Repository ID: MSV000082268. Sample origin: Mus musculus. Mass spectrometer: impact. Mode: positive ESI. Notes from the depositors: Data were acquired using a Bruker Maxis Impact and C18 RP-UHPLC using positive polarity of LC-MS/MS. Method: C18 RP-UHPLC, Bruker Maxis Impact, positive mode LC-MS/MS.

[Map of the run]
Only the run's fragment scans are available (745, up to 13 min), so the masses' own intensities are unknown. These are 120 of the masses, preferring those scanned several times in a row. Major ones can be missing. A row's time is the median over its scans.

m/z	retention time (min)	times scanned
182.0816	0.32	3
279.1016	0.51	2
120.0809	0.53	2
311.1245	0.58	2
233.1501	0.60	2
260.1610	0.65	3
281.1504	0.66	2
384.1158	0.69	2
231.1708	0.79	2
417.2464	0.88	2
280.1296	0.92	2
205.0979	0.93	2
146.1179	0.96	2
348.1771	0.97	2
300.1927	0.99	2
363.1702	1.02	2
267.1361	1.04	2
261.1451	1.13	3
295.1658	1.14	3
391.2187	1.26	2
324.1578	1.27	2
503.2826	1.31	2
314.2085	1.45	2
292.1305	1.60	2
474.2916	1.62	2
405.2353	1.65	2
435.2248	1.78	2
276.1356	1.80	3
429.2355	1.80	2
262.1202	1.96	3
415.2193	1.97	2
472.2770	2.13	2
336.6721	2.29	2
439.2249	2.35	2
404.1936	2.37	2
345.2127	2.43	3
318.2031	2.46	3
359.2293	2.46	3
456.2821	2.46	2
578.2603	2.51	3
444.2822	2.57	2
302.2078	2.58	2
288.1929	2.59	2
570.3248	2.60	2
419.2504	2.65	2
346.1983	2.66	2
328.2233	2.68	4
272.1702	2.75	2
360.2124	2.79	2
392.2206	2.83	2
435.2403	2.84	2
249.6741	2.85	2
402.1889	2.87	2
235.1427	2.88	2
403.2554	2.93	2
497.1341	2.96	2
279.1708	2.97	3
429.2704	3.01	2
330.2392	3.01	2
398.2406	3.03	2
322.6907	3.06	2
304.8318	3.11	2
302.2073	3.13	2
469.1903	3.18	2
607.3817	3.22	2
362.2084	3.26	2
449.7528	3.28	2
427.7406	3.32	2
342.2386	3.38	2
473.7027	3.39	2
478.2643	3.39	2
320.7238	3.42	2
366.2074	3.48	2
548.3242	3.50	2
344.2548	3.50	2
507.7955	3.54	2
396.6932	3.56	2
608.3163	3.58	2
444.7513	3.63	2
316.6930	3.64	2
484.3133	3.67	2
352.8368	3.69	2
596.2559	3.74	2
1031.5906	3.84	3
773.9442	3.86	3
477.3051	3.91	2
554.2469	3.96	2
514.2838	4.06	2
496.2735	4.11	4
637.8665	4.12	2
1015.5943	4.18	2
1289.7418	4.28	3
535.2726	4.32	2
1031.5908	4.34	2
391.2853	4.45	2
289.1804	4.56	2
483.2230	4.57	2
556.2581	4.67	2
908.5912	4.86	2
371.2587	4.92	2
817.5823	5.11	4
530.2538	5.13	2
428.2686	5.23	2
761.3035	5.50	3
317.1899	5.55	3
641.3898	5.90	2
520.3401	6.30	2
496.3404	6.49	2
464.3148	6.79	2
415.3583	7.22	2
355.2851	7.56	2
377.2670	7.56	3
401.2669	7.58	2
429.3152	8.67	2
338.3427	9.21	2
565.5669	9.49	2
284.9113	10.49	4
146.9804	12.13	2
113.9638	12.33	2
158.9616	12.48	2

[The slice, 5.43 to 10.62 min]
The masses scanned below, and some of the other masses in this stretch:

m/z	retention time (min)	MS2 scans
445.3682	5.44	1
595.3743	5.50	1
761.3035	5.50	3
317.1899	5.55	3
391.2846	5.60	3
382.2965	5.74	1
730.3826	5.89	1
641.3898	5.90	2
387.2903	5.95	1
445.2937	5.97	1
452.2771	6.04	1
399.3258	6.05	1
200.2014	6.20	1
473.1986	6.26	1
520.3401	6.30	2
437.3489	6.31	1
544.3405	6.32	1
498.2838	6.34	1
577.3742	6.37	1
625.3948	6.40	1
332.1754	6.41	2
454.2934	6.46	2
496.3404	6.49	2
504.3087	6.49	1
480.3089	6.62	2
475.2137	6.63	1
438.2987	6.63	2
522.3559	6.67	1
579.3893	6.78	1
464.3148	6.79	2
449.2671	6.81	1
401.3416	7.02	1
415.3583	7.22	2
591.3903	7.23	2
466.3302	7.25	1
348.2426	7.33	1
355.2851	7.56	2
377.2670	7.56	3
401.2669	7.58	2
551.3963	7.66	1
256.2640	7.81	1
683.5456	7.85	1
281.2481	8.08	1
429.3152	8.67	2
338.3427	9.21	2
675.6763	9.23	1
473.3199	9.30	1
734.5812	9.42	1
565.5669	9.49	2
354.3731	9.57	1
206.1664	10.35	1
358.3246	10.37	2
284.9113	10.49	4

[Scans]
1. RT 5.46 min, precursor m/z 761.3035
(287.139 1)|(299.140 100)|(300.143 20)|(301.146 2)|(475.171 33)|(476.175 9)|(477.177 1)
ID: Tentatively Bilirubin glucuronide, C=CC1=C(C)C(=Cc2[nH]c(Cc3[nH]c(C=C4NC(=O)C(C)=C4C=C)c(C)c3CCC(=O)O)c(CCC(=O)OC3OC(C(=O)O)C(O)C(O)C3O)c2C)NC1=O or a related isomer (C39H44N4O12, [M+H]+). (p = 0.53).
Chance of each structure for C39H44N4O12 [M+H]+:
  Bilirubin glucuronide, C=CC1=C(C)C(=Cc2[nH]c(Cc3[nH]c(C=C4NC(=O)C(C)=C4C=C)c(C)c3CCC(=O)O)c(CCC(=O)OC3OC(C(=O)O)C(O)C(O)C3O)c2C)NC1=O (0.23)
  mono(glucosyluronic acid)bilirubin, C=CC1=C(C)C(=Cc2[nH]c(Cc3[nH]c(C=C4NC(=O)C(C)=C4C=C)c(C)c3CCC(=O)OC3OC(C(=O)O)C(O)C(O)C3O)c(CCC(=O)O)c2C)NC1=O (0.21)
  C=CC1=C(C)C(=Cc2[nH]c(Cc3[nH]c(C=C4NC(=O)C(C)=C4C=C)c(C)c3CCC(=O)O)c(CCC(=O)OC3C(O)C(O)OC(C(=O)O)C3O)c2C)NC1=O (0.03)
  C=CC1=C(C)C(=Cc2[nH]c(Cc3[nH]c(C=C4NC(=O)C(C)=C4C=C)c(C)c3CCC(=O)O)c(CCC(=O)OC3C(O)OC(C(=O)O)C(O)C3O)c2C)NC1=O (0.03)
  none of these (0.50)
Fragment ions:
  299.140 C17H19N2O3+
  475.171 C23H27N2O9+

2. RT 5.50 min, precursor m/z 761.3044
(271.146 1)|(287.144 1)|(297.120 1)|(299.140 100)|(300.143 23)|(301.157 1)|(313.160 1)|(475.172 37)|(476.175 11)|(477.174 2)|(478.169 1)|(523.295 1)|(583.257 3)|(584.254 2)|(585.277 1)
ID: Tentatively Bilirubin glucuronide, C=CC1=C(C)C(=Cc2[nH]c(Cc3[nH]c(C=C4NC(=O)C(C)=C4C=C)c(C)c3CCC(=O)O)c(CCC(=O)OC3OC(C(=O)O)C(O)C(O)C3O)c2C)NC1=O or a related isomer (C39H44N4O12, [M+H]+). (p = 0.53). Class: Tetrapyrroles and derivatives.
Chance of each structure for C39H44N4O12 [M+H]+:
  Bilirubin glucuronide, C=CC1=C(C)C(=Cc2[nH]c(Cc3[nH]c(C=C4NC(=O)C(C)=C4C=C)c(C)c3CCC(=O)O)c(CCC(=O)OC3OC(C(=O)O)C(O)C(O)C3O)c2C)NC1=O (0.23)
  mono(glucosyluronic acid)bilirubin, C=CC1=C(C)C(=Cc2[nH]c(Cc3[nH]c(C=C4NC(=O)C(C)=C4C=C)c(C)c3CCC(=O)OC3OC(C(=O)O)C(O)C(O)C3O)c(CCC(=O)O)c2C)NC1=O (0.21)
  C=CC1=C(C)C(=Cc2[nH]c(Cc3[nH]c(C=C4NC(=O)C(C)=C4C=C)c(C)c3CCC(=O)O)c(CCC(=O)OC3C(O)C(O)OC(C(=O)O)C3O)c2C)NC1=O (0.03)
  C=CC1=C(C)C(=Cc2[nH]c(Cc3[nH]c(C=C4NC(=O)C(C)=C4C=C)c(C)c3CCC(=O)O)c(CCC(=O)OC3C(O)OC(C(=O)O)C(O)C3O)c2C)NC1=O (0.03)
  none of these (0.50)
Fragment ions:
  299.140 C17H19N2O3+
  475.172 C23H27N2O9+

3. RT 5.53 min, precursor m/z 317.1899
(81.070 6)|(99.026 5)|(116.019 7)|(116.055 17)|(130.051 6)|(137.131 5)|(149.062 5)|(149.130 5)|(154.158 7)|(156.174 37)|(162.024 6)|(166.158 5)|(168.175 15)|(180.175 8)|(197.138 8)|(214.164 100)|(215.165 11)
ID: Small ions: 168.175 C11H22N+, 156.174 C10H22N+, 81.070 C6H9+.

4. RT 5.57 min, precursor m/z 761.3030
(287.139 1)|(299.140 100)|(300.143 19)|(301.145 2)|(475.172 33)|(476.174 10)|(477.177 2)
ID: Tentatively Bilirubin glucuronide, C=CC1=C(C)C(=Cc2[nH]c(Cc3[nH]c(C=C4NC(=O)C(C)=C4C=C)c(C)c3CCC(=O)O)c(CCC(=O)OC3OC(C(=O)O)C(O)C(O)C3O)c2C)NC1=O or a related isomer (C39H44N4O12, [M+H]+). (p = 0.53). Class: Tetrapyrroles and derivatives.
Chance of each structure for C39H44N4O12 [M+H]+:
  Bilirubin glucuronide, C=CC1=C(C)C(=Cc2[nH]c(Cc3[nH]c(C=C4NC(=O)C(C)=C4C=C)c(C)c3CCC(=O)O)c(CCC(=O)OC3OC(C(=O)O)C(O)C(O)C3O)c2C)NC1=O (0.23)
  mono(glucosyluronic acid)bilirubin, C=CC1=C(C)C(=Cc2[nH]c(Cc3[nH]c(C=C4NC(=O)C(C)=C4C=C)c(C)c3CCC(=O)OC3OC(C(=O)O)C(O)C(O)C3O)c(CCC(=O)O)c2C)NC1=O (0.21)
  C=CC1=C(C)C(=Cc2[nH]c(Cc3[nH]c(C=C4NC(=O)C(C)=C4C=C)c(C)c3CCC(=O)O)c(CCC(=O)OC3C(O)C(O)OC(C(=O)O)C3O)c2C)NC1=O (0.03)
  C=CC1=C(C)C(=Cc2[nH]c(Cc3[nH]c(C=C4NC(=O)C(C)=C4C=C)c(C)c3CCC(=O)O)c(CCC(=O)OC3C(O)OC(C(=O)O)C(O)C3O)c2C)NC1=O (0.03)
  none of these (0.50)
Fragment ions:
  299.140 C17H19N2O3+
  475.172 C23H27N2O9+

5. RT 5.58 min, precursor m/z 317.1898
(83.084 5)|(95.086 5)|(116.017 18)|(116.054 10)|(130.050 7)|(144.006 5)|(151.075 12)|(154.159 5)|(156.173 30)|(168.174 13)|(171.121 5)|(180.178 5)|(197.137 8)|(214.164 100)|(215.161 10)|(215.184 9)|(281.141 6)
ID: Small ions: 154.159 C10H20N+, 130.050 C5H8NO3+, 95.086 C7H11+.

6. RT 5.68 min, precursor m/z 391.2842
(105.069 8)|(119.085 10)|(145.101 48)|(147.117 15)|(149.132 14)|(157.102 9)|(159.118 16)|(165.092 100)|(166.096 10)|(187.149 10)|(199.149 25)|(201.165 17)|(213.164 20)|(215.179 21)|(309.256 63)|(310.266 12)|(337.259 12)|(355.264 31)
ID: Tentatively 12-Ketolithocholic acid, CC(CCC(=O)O)C1CCC2C3CCC4CC(O)CCC4(C)C3CC(=O)C12C (C24H38O4, [M+H]+). (p = 0.57). Class: Steroids and steroid derivatives.
Chance of each structure for C24H38O4 [M+H]+:
  12-Ketolithocholic acid, CC(CCC(=O)O)C1CCC2C3CCC4CC(O)CCC4(C)C3CC(=O)C12C (0.57)
  7beta-Hydroxy-12-oxo-5beta-cholan-24-oic Acid, CC(CCC(=O)O)C1CCC2C3C(O)CC4CCCCC4(C)C3CC(=O)C12C (0.06)
  none of these (0.37)
Fragment ions:
  119.085 C9H11+
  145.101 C11H13+
  147.117 C11H15+
  149.132 C11H17+
  157.102 C12H13+
  159.118 C12H15+
  165.092 C10H13O2+
  187.149 C14H19+
  199.149 C15H19+
  213.164 C16H21+
  215.179 C16H23+
  310.266 C23H34+•
  355.264 C24H35O2+ (loss of 2 H2O)

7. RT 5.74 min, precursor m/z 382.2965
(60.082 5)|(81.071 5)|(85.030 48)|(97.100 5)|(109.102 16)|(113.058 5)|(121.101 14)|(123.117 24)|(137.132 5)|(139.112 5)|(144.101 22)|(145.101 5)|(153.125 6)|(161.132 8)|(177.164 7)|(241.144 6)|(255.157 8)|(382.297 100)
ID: Best ion formula, uncertain: C22H40NO4+. This scan alone may not settle the call. (p = 0.78).
Fragment ions:
  60.082 C3H10N+
  109.102 C8H13+
  121.101 C9H13+
  123.117 C9H15+
  137.132 C10H17+
  139.112 C9H15O+
  144.101 C7H14NO2+
  145.101 C11H13+
  177.164 C13H21+
  241.144 C13H21O4+
  382.297 C22H40NO4+ (precursor)

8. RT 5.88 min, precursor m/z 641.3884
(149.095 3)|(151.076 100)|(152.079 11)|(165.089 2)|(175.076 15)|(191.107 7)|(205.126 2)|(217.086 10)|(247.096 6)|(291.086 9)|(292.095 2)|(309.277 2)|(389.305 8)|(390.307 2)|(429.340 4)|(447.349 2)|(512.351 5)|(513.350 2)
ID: Likely formula C34H56O11 ([M+H]+, ion C34H57O11+). (p = 0.82).
Fragment ions:
  151.076 C9H11O2+
  175.076 C11H11O2+
  191.107 C12H15O2+
  217.086 C13H13O3+
  247.096 C14H15O4+
  291.086 C15H15O6+
  389.305 C25H41O3+

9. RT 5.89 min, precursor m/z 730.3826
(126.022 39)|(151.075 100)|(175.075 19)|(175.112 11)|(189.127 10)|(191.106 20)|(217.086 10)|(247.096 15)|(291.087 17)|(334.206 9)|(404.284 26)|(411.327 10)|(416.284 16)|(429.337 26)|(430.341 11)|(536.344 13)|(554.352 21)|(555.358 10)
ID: Likely formula C36H59NO12S ([M+H]+, ion C36H60NO12S+). (p = 0.72).
Chance of each structure for C36H59NO12S [M+H]+:
  Cc1c(OC2OC(C(=O)O)C(O)C(O)C2O)cc2c(c1C)OC(C)(CCCC(C)CCCC(C)CCCC(C)C(=O)NCCS(=O)(=O)O)CC2 (in silico) (0.17)
  none of these (0.83)
Fragment ions:
  126.022 C2H8NO3S+
  151.075 C9H11O2+
  175.075 C11H11O2+
  175.112 C12H15O+
  189.127 C13H17O+
  191.106 C12H15O2+
  217.086 C13H13O3+
  247.096 C14H15O4+
  291.087 C15H15O6+
  334.206 C16H32NO4S+
  404.284 C21H42NO4S+
  411.327 C28H43O2+
  416.284 C22H42NO4S+
  429.337 C28H45O3+
  554.352 C30H52NO6S+
  555.358 C27H55O9S+

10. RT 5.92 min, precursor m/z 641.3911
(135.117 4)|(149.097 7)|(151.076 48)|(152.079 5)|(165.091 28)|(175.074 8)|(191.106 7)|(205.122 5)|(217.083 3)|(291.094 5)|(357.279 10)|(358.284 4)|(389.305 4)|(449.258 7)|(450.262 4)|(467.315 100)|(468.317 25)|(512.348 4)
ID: Best ion formula, uncertain: C34H57O11+. This scan alone may not settle the call. Much of the strong signal is not assigned to this ion.

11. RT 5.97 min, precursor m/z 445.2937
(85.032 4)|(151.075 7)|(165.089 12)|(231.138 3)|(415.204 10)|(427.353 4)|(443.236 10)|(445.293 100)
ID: Best ion formula, uncertain: C25H42NaO5+. Another ion of the same compound would help confirm this.

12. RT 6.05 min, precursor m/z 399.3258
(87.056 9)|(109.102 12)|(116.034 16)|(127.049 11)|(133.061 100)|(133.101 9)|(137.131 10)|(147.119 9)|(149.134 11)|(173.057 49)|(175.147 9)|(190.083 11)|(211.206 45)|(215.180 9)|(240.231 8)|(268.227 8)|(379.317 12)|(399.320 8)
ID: Best ion formula, uncertain: C27H43O2+. This spectrum alone may not be enough to confirm it. Much of the strong signal is not assigned to this ion.

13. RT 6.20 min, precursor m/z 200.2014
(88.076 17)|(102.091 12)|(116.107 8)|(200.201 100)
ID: Tentatively Dodecanamide, CCCCCCCCCCCC(N)=O or a related isomer (C12H25NO, [M+H]+). (p = 0.60).
Fragment ions:
  88.076 C4H10NO+
  102.091 C5H12NO+ (loss of C7H14)
  116.107 C6H14NO+ (loss of C6H12)
  200.201 C12H26NO+ (precursor)

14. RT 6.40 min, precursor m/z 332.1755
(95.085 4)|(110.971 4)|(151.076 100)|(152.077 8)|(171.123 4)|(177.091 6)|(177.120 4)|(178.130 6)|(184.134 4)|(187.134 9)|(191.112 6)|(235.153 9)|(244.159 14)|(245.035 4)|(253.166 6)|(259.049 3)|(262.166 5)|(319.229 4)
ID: Not annotated.

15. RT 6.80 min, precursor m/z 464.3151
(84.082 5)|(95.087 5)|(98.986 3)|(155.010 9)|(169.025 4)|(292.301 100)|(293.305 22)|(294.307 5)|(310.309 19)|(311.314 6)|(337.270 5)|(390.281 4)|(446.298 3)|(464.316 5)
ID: Tentatively the lipid LPE O-18:2 (C23H46NO6P, [M+H]+). This scan alone may not settle the call. (p = 0.52).
Fragment ions:
  84.082 C5H10N+
  155.010 C3H8O5P+
  292.301 C20H38N+
  464.316 C23H47NO6P+ (precursor)

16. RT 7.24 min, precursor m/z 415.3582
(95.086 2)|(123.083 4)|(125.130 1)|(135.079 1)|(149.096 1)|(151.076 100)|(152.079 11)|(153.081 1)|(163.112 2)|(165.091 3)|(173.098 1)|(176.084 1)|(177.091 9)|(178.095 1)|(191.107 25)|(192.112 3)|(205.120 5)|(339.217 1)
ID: Likely formula C28H46O2 ([M+H]+, ion C28H47O2+). (p = 0.70). Class: Prenol lipids.
Chance of each structure for C28H46O2 [M+H]+:
  CC(C)=CCCC(C)CCCC(C)CCCC1(C)CCc2cc(O)c(C)c(C)c2O1 (0.21)
  CC(C)=CCCC(C)CCCC(C)CCCC1(C)CCc2c(C)c(O)cc(C)c2O1 (0.13)
  none of these (0.66)
Fragment ions:
  151.076 C9H11O2+
  177.091 C11H13O2+
  191.107 C12H15O2+

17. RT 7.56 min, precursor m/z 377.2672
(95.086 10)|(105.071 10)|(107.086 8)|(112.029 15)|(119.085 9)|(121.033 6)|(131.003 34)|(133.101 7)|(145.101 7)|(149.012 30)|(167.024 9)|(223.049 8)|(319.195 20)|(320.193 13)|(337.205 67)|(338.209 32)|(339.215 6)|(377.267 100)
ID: Composition C21H38NaO4+; not identified further. Another ion of the same compound would help confirm this. Much of the strong signal is not assigned to this ion.

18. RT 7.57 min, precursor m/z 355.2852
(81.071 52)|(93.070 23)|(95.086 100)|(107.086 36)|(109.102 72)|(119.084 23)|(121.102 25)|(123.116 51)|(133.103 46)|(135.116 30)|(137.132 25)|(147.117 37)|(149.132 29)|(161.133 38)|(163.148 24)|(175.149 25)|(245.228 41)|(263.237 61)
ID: Likely formula C21H38O4 ([M+H]+, ion C21H39O4+). (p = 0.94).
Fragment ions:
  81.071 C6H9+
  93.070 C7H9+
  95.086 C7H11+
  107.086 C8H11+
  109.102 C8H13+
  121.102 C9H13+
  123.116 C9H15+
  135.116 C10H15+
  137.132 C10H17+
  147.117 C11H15+
  149.132 C11H17+
  161.133 C12H17+
  163.148 C12H19+
  175.149 C13H19+
  245.228 C18H29+
  263.237 C18H31O+ (loss of C3H8O3)

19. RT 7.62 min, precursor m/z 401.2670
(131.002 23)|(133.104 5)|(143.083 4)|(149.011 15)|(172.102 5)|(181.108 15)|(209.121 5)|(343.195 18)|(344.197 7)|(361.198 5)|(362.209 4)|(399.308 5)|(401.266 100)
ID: Composition C23H38NaO4+; not identified further. Another ion of the same compound would help confirm this.

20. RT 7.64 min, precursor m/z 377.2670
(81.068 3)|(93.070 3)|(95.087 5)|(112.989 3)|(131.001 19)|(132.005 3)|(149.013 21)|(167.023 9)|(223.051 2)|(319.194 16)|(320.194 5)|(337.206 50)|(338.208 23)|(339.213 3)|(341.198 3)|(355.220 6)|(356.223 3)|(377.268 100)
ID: Appears at about the same time as scan 18, and together they fit one molecule, C21H38O4, as [M+H]+ there and [M+Na]+ here. That would make the ion C21H38NaO4+.

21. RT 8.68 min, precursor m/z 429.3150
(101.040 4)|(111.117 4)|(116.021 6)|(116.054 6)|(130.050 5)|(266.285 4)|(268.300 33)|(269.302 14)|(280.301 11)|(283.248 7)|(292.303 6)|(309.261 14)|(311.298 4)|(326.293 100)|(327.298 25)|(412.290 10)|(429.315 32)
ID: Likely formula C23H44N2O3S ([M+H]+, ion C23H45N2O3S+). (p = 0.76).
Chance of each structure for C23H44N2O3S [M+H]+:
  CCCCCCCCCCCCCCCCCC1NC(C(=O)NCC(=O)O)CS1 (in silico) (0.10)
  CCCCCCCCC=CCCCCCCCCNC(CS)C(=O)NCC(=O)O (in silico) (0.07)
  none of these (0.83)
Fragment ions:
  116.054 C5H10NS+
  130.050 C5H8NO3+
  266.285 C18H36N+
  268.300 C18H38N+
  280.301 C19H38N+
  309.261 C20H37S+
  412.290 C23H42NO3S+ (loss of NH3)
  429.315 C23H45N2O3S+ (precursor)

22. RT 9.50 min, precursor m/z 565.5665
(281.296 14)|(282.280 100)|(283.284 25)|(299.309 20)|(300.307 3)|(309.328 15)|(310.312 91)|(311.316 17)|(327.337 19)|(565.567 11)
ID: Likely N-[2-(hexadecanoylamino)ethyl]octadecanamide, CCCCCCCCCCCCCCCCCC(=O)NCCNC(=O)CCCCCCCCCCCCCCC or a close isomer (C36H72N2O2, [M+H]+). (p = 0.73). Class: Fatty Acyls.
Fragment ions:
  281.296 C18H37N2+
  282.280 C18H36NO+
  310.312 C20H40NO+
  327.337 C20H43N2O+
  565.567 C36H73N2O2+ (precursor)

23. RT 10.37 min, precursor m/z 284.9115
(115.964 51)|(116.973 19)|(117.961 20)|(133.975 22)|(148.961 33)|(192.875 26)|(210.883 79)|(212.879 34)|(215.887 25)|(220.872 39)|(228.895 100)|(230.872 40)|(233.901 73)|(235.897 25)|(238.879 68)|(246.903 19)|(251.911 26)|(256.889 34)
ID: Reads as inorganic or metal-containing ion. (p = 0.80)

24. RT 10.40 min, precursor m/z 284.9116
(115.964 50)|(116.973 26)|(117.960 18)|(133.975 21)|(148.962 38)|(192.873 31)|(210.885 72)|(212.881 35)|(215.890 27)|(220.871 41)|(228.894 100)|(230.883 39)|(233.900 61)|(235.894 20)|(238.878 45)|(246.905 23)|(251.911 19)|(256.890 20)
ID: Reads as inorganic or metal-containing ion. (p = 0.80)

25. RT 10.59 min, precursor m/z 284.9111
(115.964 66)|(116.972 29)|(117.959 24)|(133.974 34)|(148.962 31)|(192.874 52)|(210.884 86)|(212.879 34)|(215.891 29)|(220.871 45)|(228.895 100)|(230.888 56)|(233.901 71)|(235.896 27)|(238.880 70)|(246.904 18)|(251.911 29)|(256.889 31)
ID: Reads as inorganic or metal-containing ion. (p = 0.80)

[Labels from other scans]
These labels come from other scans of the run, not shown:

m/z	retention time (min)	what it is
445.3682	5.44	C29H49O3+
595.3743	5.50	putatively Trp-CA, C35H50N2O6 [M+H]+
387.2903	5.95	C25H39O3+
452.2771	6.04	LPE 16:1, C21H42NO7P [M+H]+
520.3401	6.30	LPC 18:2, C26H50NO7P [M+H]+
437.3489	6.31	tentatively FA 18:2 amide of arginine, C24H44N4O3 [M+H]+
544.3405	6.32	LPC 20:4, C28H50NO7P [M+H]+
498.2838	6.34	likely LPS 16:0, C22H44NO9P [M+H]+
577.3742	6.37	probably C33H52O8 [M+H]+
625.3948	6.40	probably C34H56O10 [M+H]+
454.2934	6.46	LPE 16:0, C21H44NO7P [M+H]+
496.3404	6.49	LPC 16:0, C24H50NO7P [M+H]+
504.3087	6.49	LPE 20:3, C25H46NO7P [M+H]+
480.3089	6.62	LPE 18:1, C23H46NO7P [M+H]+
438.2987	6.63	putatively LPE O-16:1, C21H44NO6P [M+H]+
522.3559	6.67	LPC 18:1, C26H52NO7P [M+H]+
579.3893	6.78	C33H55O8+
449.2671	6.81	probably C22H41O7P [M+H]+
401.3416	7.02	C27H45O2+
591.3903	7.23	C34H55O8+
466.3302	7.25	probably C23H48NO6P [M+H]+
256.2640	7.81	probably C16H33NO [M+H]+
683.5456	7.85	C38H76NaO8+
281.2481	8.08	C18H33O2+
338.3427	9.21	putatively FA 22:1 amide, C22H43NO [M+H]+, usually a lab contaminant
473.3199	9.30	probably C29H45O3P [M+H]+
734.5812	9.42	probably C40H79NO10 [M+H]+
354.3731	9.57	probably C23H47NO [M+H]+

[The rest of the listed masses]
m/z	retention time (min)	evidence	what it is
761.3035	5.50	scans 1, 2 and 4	tentatively Bilirubin glucuronide or an isomer, C39H44N4O12 [M+H]+
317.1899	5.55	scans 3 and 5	unlabelled
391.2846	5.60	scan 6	tentatively 12-Ketolithocholic acid, C24H38O4 [M+H]+
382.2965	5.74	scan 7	tentatively C22H40NO4+
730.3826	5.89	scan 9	probably C36H59NO12S [M+H]+
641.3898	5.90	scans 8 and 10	probably C34H56O11 [M+H]+
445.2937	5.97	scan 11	tentatively C25H42NaO5+
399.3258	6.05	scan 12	tentatively C27H43O2+ (the spectrum may be mixed)
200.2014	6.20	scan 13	tentatively Dodecanamide or an isomer, C12H25NO [M+H]+, usually a lab contaminant
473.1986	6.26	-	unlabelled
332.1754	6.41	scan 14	unlabelled
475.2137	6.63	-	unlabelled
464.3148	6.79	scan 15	tentatively LPE O-18:2, C23H46NO6P [M+H]+
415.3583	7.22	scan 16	probably C28H46O2 [M+H]+
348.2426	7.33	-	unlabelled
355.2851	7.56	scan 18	probably C21H38O4 [M+H]+
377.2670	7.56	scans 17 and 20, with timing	probably [M+Na]+ of the molecule that gives 355.2851 (C21H38O4)
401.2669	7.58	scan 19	probably C23H38NaO4+
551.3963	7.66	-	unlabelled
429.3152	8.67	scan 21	probably C23H44N2O3S [M+H]+
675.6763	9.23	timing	probably [2M+H]+ of the molecule that gives 338.3427 (putatively FA 22:1 amide), usually a lab contaminant
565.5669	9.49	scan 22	likely N-[2-(hexadecanoylamino)ethyl]octadecanamide or an isomer, C36H72N2O2 [M+H]+, usually a lab contaminant
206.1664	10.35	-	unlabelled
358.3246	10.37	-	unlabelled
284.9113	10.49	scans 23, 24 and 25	probably an inorganic or metal-containing ion

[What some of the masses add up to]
- At 7.56 min, 2 masses probably come from one molecule, C21H38O4: 355.2851 [M+H]+ and 377.2670 [M+Na]+.
- At 9.21 min, 2 masses probably come from one molecule, putatively FA 22:1 amide (C22H43NO), usually a lab contaminant: 338.3427 [M+H]+ and 675.6763 [2M+H]+.